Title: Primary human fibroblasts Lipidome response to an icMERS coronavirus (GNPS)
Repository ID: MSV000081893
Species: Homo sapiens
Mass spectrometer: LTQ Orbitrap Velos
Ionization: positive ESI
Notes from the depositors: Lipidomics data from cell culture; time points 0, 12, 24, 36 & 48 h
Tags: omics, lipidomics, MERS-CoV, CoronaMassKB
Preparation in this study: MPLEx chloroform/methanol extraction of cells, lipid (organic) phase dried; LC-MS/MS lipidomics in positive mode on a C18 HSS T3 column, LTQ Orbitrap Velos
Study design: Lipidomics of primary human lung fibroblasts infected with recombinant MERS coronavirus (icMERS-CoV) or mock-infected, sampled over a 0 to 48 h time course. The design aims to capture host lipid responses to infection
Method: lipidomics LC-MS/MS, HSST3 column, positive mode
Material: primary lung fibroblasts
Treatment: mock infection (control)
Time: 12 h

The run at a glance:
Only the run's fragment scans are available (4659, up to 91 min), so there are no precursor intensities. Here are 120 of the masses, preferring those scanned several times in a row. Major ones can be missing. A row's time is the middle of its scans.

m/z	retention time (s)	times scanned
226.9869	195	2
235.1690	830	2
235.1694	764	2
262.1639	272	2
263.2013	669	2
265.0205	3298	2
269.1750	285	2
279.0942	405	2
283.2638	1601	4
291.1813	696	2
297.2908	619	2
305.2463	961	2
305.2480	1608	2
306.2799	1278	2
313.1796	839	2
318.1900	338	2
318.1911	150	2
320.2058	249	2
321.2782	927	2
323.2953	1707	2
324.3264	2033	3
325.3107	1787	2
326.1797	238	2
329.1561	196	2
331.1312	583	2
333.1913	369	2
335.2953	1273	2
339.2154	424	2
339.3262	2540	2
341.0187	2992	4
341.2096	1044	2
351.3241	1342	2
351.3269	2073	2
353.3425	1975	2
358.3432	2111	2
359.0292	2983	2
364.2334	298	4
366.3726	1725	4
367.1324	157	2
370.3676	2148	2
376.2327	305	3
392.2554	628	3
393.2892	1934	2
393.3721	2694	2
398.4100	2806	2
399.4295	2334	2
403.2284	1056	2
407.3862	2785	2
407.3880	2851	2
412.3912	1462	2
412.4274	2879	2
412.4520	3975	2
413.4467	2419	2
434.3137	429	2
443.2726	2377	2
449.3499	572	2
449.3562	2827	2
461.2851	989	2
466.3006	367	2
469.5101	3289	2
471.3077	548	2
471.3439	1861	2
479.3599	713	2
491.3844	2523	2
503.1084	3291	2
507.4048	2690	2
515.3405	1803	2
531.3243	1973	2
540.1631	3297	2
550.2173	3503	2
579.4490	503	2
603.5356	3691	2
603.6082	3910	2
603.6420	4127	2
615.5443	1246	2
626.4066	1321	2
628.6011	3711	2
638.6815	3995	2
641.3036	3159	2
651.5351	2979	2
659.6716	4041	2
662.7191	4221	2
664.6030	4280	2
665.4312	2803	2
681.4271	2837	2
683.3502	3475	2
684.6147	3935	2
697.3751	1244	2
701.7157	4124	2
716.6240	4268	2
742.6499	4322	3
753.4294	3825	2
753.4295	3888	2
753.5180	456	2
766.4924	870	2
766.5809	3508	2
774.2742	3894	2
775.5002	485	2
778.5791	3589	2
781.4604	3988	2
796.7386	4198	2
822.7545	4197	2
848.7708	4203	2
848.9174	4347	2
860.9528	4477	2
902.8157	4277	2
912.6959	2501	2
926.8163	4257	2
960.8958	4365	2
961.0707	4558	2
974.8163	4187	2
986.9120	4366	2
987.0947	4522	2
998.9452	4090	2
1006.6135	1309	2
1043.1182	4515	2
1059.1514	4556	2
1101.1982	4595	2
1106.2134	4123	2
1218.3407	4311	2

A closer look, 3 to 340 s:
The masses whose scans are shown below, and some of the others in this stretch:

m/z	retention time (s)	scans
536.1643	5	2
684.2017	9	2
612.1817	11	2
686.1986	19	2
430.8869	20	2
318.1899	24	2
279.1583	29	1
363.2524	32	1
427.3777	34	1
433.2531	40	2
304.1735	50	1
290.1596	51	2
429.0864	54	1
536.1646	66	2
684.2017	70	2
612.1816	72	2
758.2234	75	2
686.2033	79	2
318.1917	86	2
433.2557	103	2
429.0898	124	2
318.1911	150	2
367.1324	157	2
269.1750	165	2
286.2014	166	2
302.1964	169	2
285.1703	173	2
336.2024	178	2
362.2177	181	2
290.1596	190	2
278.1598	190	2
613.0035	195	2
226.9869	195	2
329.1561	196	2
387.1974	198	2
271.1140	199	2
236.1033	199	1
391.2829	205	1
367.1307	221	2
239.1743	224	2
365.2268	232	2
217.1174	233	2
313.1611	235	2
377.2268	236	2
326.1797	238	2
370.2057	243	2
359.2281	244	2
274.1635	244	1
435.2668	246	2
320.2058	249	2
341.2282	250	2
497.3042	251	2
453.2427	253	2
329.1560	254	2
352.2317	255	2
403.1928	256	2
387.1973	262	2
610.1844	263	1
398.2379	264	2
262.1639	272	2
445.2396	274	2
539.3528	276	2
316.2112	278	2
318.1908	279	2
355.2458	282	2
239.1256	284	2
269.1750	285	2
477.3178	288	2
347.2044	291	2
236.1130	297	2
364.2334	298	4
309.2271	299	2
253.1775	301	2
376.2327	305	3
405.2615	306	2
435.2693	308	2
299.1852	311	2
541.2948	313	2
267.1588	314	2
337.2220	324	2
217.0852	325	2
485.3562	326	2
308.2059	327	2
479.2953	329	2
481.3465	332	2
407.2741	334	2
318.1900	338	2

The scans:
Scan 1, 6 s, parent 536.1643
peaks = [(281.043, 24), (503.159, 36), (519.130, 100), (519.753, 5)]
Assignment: Reads as siloxane background ion. This scan alone may not settle the call.

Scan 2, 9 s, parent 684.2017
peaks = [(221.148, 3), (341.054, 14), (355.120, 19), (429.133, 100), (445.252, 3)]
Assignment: Reads as siloxane background ion. This scan alone may not settle the call.

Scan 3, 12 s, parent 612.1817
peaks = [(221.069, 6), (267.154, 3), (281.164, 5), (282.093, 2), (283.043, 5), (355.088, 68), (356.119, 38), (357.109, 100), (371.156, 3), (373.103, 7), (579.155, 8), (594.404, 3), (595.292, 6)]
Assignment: Reads as siloxane background ion. This scan alone may not settle the call.

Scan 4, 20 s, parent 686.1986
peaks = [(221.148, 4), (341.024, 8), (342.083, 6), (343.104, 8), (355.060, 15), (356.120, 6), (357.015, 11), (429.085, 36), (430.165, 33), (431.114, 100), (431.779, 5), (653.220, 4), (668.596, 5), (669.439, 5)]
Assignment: Reads as siloxane background ion. This scan alone may not settle the call.

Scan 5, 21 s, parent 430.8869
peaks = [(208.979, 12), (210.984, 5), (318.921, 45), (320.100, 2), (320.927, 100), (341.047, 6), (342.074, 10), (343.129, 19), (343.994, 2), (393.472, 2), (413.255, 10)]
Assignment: Reads as inorganic or metal-containing ion. This scan alone may not settle the call.

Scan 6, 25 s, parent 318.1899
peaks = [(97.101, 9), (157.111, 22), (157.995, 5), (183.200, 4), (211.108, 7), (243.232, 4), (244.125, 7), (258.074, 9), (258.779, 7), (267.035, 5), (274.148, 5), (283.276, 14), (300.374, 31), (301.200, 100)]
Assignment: Ion formula C15H28NO6+; adduct and structure open. This scan alone may not settle the call. Much of the strong signal is not assigned to this ion.

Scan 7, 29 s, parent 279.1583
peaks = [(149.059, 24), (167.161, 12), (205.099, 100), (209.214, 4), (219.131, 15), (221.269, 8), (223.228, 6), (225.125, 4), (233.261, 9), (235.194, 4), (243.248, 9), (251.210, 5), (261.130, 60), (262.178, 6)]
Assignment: Ion formula C16H23O4+; adduct and structure open. This scan alone may not settle the call. Much of the strong signal is not assigned to this ion.

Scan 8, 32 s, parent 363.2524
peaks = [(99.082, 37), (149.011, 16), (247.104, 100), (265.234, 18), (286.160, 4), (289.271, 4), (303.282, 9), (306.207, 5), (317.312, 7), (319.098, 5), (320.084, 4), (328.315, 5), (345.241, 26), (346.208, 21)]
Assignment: Best ion formula, uncertain: C22H35O4+. Much of the strong signal is not assigned to this ion.

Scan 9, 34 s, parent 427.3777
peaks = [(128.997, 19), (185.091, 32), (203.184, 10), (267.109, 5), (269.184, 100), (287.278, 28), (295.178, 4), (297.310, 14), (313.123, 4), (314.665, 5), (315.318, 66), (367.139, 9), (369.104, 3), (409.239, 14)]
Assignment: Best ion formula, uncertain: C26H51O4+. This scan alone may not settle the call. Much of the strong signal is not assigned to this ion.

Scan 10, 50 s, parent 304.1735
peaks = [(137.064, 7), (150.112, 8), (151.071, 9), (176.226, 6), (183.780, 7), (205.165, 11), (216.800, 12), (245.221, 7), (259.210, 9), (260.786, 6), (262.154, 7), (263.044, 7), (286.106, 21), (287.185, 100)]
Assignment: Fragments with one fitting formula: 150.112 C6H16NO3+.

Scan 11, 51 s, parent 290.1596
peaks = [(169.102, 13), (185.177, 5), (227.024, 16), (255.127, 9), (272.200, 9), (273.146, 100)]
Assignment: Ion formula C13H24NO6+; adduct and structure open. This scan alone may not settle the call. Much of the strong signal is not assigned to this ion.

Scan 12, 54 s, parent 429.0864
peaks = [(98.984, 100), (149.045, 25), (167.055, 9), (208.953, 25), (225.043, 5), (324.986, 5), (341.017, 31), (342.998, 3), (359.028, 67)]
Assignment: Reads as magnesium adduct ion (MgC18H19N3O6S+).

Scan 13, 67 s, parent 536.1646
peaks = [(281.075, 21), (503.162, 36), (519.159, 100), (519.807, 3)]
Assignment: Reads as siloxane background ion. This scan alone may not settle the call.

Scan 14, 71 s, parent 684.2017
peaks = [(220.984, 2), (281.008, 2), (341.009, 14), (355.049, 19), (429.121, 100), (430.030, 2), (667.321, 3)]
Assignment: Reads as siloxane background ion. This scan alone may not settle the call.

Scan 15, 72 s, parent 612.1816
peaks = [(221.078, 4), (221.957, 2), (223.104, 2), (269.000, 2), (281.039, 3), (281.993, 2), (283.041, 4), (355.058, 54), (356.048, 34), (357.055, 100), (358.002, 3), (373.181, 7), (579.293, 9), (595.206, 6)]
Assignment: Reads as siloxane background ion. This scan alone may not settle the call.

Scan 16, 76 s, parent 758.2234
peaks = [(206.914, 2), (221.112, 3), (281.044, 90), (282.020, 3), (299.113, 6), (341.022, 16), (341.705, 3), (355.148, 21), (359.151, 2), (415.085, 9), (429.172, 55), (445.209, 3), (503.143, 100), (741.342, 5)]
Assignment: Reads as siloxane background ion. This scan alone may not settle the call.

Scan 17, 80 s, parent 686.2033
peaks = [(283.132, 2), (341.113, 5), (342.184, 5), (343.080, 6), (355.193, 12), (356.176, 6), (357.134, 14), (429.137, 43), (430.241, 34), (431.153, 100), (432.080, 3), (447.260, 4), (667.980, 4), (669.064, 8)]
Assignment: Reads as siloxane background ion. This scan alone may not settle the call.

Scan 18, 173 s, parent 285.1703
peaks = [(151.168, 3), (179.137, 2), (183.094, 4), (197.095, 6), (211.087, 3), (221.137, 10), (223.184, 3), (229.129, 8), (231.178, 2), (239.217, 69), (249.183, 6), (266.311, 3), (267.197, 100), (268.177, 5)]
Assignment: Ion formula C15H25O5+; adduct and structure open. This scan alone may not settle the call. Much of the strong signal is not assigned to this ion.

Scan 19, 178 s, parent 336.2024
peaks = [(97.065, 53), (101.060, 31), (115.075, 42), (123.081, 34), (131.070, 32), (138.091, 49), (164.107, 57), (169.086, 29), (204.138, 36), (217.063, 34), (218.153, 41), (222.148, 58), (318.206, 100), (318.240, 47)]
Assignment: Best ion formula, uncertain: C15H30NO7+. This ion alone may not settle the call.
Peak formulas, by exact mass:
  222.148 C13H20NO2+
  218.153 C14H20NO+
  204.138 C13H18NO+
  169.086 C9H13O3+
  164.107 C10H14NO+
  138.091 C8H12NO+
  131.070 C6H11O3+
  123.081 C8H11O+
  115.075 C6H11O2+
  101.060 C5H9O2+
  97.065 C6H9O+

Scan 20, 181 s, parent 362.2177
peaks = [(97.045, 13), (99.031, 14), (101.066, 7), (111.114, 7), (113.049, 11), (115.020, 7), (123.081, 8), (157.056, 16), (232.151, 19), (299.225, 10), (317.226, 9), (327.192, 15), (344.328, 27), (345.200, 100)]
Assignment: Ion formula C17H32NO7+; adduct and structure open. This scan alone may not settle the call. Much of the strong signal is not assigned to this ion.

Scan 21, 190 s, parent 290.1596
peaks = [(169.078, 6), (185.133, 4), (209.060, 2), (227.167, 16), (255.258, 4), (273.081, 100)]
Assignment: Ion formula C13H24NO6+; adduct and structure open. This scan alone may not settle the call. Much of the strong signal is not assigned to this ion.

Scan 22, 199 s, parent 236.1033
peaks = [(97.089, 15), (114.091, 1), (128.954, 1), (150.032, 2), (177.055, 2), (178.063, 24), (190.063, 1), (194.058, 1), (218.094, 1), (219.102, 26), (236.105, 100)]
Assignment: Formula only (level 4): C11H13N3O3, [M+H]+.
Peak formulas, by exact mass:
  236.105 C11H14N3O3+ precursor
  219.102 C11H13N3O2+•
  178.063 C10H10O3+•
  177.055 C10H9O3+ (CH5N3 lost)

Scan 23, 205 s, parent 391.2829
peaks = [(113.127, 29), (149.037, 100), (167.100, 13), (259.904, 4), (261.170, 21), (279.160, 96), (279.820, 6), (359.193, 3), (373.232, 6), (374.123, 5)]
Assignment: Best ion formula, uncertain: C24H39O4+. This scan alone may not settle the call. Much of the strong signal is not assigned to this ion.

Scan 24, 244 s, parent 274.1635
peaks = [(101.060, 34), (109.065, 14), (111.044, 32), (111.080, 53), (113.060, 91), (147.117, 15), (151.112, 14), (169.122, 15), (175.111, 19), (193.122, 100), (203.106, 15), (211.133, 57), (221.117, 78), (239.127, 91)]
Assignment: Likely formula C13H20O5 ([M+NH4]+, ion C13H24NO5+).
Peak formulas, by exact mass:
  239.127 C13H19O4+ (H2O + NH3 lost)
  221.117 C13H17O3+ (2 H2O + NH3 lost)
  211.133 C12H19O3+ (CH5NO2 lost)
  203.106 C13H15O2+
  193.122 C12H17O2+
  175.111 C12H15O+
  169.122 C10H17O2+ (C3H7NO3 lost)
  151.112 C10H15O+ (C3H9NO4 lost)
  147.117 C11H15+
  113.060 C6H9O2+ (C7H15NO3 lost)
  111.080 C7H11O+ (C6H13NO4 lost)
  111.044 C6H7O2+ (C7H17NO3 lost)
  109.065 C7H9O+ (C6H15NO4 lost)
  101.060 C5H9O2+ (C8H15NO3 lost)
Possible structures for C13H20O5 [M+NH4]+ (probability):
  CC1CC(C)(C2OC(=O)C(C)C(O)C2C)OC1=O, p=0.37
  CC(=O)C1(C)CC2(O)CC(C)(C(C)=O)OC2(C)O1, p=0.08
  none of these, p=0.55

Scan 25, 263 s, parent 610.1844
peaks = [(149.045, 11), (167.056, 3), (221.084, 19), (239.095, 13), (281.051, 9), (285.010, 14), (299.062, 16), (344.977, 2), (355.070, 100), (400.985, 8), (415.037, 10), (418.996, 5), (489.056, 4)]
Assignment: Reads as siloxane background ion.

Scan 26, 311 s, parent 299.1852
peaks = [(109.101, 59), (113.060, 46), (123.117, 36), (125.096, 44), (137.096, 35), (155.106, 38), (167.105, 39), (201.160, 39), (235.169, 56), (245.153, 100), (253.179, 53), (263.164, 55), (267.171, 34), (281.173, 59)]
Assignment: Formula only (level 4): ion C16H27O5+; adduct uncertain.
Peak formulas, by exact mass:
  281.173 C16H25O4+ (H2O lost)
  263.164 C16H23O3+ (2 H2O lost)
  253.179 C15H25O3+ (CH2O2 lost)
  245.153 C16H21O2+ (3 H2O lost)
  235.169 C15H23O2+ (CH2O2 + H2O lost)
  155.106 C9H15O2+ (C7H12O3 lost)
  137.096 C9H13O+ (C7H14O4 lost)
  125.096 C8H13O+ (C8H14O4 lost)
  123.117 C9H15+ (C7H12O5 lost)
  113.060 C6H9O2+ (C10H18O3 lost)
  109.101 C8H13+ (C8H14O5 lost)

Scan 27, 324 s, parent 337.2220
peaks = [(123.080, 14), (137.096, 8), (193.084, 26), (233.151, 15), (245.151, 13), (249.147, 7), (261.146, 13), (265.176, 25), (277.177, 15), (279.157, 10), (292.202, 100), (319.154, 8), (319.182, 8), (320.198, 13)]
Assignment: Losses from the precursor: CH3NO to 292.202. Ranked ion formulas (unconfirmed): C17H29N4O3+, score 0.66. Top candidate: [M+H]+ of C17H28N4O3. If C17H29N4O3+: assigned product ions: 320.198 C17H26N3O3+, 292.202 C16H26N3O2+, 137.096 C9H13O+, 123.080 C8H11O+.

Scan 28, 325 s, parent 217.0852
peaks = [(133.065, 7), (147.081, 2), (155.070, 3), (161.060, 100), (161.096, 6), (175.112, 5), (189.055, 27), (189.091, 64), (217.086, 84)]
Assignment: Ion formula C13H13O3+; adduct and structure open.
Peak formulas, by exact mass:
  217.086 C13H13O3+ precursor
  189.091 C12H13O2+ (CO lost)
  189.055 C11H9O3+ (C2H4 lost)
  161.096 C11H13O+ (C2O2 lost)
  161.060 C10H9O2+ (C3H4O lost)
  133.065 C9H9O+ (C4H4O2 lost)

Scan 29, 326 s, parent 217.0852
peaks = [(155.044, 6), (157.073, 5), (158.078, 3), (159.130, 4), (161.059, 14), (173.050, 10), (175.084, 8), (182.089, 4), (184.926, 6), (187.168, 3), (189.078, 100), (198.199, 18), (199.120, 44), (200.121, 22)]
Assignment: Ion formula C13H13O3+; adduct and structure open. This scan alone may not settle the call. Much of the strong signal is not assigned to this ion.

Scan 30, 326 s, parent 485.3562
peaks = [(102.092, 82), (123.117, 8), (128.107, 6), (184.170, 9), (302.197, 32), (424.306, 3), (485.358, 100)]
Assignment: [M+H]+ of C26H48N2O6, probably CC1(C)CC(OC(=O)CCC(=O)OC2CC(C)(C)N(CCO)C(C)(C)C2)CC(C)(C)N1CCO. Class: Piperidines.
Peak formulas, by exact mass:
  485.358 C26H49N2O6+ precursor
  424.306 C24H42NO5+ (C2H7NO lost)
  302.197 C15H28NO5+ from *OC(=O)CCC(=O)OC1CC(C)(C)N(CCO)C(C)(C)C1
  184.170 C11H22NO+ from *C1CC(C)(C)N(CCO)C(C)(C)C1
  128.107 C7H14NO+
  123.117 C9H15+
  102.092 C5H12NO+
Possible structures for C26H48N2O6 [M+H]+ (probability):
  CC1(C)CC(OC(=O)CCC(=O)OC2CC(C)(C)N(CCO)C(C)(C)C2)CC(C)(C)N1CCO, p=0.71
  CCON1C(C)(C)CC(OC(=O)CCC(=O)OC2CC(C)(C)N(OCC)C(C)(C)C2)CC1(C)C, p=0.04
  none of these, p=0.25

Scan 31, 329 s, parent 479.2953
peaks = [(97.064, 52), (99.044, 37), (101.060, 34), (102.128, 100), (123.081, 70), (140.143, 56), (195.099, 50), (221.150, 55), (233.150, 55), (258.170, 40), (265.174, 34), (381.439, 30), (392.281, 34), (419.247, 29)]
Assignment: Fragments with one fitting formula: 140.143 C9H18N+, 102.128 C6H16N+.

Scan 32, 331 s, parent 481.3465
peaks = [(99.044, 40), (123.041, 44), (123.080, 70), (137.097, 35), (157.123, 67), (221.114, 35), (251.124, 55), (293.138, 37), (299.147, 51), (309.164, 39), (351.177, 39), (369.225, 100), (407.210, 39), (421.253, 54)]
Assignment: Fragments with one fitting formula: 157.123 C9H17O2+, 137.097 C9H13O+.

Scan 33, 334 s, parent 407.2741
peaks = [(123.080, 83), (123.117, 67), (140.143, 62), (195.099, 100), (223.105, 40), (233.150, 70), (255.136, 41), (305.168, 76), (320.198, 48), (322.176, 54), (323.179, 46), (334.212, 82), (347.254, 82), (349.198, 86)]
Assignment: Losses from the precursor: C2H4O2 to 347.254. Fragments with one fitting formula: 140.143 C9H18N+, 123.117 C9H15+.

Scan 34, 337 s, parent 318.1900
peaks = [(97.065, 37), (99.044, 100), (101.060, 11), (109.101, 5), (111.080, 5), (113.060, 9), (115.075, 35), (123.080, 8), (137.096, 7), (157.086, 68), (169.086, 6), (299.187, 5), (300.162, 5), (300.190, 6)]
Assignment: Ranked ion formulas (unconfirmed): C15H28NO6+, score 0.66. If C15H28NO6+: fragments: 169.086 C9H13O3+, 157.086 C8H13O3+, 137.096 C9H13O+, 123.080 C8H11O+, 115.075 C6H11O2+, 113.060 C6H9O2+, 111.080 C7H11O+, 109.101 C8H13+, 101.060 C5H9O2+, 99.044 C5H7O2+, 97.065 C6H9O+.

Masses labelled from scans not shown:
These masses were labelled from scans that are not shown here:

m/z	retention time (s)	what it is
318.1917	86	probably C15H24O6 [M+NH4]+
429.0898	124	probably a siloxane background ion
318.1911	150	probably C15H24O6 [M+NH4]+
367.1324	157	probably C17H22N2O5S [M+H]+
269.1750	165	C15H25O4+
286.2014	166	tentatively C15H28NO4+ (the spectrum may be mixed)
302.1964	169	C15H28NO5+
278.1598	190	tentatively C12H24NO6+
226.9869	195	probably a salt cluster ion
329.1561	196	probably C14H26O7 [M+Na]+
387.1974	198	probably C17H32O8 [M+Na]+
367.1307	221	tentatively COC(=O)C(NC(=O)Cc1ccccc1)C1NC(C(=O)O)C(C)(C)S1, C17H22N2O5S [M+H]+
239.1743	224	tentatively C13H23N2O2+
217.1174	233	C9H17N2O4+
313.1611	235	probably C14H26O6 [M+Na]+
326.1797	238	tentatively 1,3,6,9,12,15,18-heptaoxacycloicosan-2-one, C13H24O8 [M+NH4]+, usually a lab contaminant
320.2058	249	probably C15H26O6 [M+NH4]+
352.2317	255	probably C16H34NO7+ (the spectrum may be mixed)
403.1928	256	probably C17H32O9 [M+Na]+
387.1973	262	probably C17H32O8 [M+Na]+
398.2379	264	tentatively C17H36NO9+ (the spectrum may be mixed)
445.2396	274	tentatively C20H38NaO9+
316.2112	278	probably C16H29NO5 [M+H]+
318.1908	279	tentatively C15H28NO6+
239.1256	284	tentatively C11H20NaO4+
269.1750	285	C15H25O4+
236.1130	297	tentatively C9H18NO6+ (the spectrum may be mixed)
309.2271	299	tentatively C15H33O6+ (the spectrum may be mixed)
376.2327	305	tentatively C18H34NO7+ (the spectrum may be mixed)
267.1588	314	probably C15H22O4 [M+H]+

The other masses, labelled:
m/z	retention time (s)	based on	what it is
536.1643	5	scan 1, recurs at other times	probably a siloxane background ion (perhaps background, or a peak's tail)
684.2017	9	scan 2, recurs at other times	probably a siloxane background ion (perhaps background, or a peak's tail)
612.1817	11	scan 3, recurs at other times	probably a siloxane background ion (perhaps background, or a peak's tail)
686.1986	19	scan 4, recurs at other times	probably a siloxane background ion (perhaps background, or a peak's tail)
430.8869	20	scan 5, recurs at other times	probably an inorganic or metal-containing ion (perhaps background, or a peak's tail)
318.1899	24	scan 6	probably C15H28NO6+ (the spectrum may be mixed)
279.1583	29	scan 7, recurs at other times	probably C16H23O4+ (the spectrum may be mixed) (perhaps background, or a peak's tail)
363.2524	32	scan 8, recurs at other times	tentatively C22H35O4+ (the spectrum may be mixed) (perhaps background, or a peak's tail)
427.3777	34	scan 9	tentatively C26H51O4+ (the spectrum may be mixed)
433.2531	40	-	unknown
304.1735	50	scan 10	unknown
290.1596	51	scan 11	probably C13H24NO6+ (the spectrum may be mixed)
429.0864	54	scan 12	probably a magnesium adduct ion
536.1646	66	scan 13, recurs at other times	probably a siloxane background ion (perhaps background, or a peak's tail)
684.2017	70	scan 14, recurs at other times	probably a siloxane background ion (perhaps background, or a peak's tail)
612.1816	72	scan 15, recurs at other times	probably a siloxane background ion (perhaps background, or a peak's tail)
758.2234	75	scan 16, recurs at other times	probably a siloxane background ion (perhaps background, or a peak's tail)
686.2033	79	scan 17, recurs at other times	probably a siloxane background ion (perhaps background, or a peak's tail)
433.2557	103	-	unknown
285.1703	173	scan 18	probably C15H25O5+ (the spectrum may be mixed)
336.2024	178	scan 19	tentatively C15H30NO7+
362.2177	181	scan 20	probably C17H32NO7+ (the spectrum may be mixed)
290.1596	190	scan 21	probably C13H24NO6+ (the spectrum may be mixed)
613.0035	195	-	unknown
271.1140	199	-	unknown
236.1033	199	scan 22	probably C11H13N3O3 [M+H]+
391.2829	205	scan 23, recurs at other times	tentatively C24H39O4+ (the spectrum may be mixed) (perhaps background, or a peak's tail)
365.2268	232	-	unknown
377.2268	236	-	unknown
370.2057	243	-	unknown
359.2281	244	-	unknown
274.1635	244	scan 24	probably C13H20O5 [M+NH4]+
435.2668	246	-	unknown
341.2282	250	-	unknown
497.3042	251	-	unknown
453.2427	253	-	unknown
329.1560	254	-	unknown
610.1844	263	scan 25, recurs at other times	probably a siloxane background ion (perhaps background, or a peak's tail)
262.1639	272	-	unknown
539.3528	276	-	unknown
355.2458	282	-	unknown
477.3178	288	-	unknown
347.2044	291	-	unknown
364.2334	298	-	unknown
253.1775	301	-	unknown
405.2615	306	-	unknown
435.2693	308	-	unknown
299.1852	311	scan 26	C16H27O5+
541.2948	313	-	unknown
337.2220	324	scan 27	unknown
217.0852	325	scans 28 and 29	C13H13O3+
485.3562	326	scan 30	likely CC1(C)CC(OC(=O)CCC(=O)OC2CC(C)(C)N(CCO)C(C)(C)C2)CC(C)(C)N1CCO, C26H48N2O6 [M+H]+, usually a lab contaminant
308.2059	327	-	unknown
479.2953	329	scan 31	unknown
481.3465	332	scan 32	unknown
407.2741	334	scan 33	unknown
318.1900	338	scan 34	unknown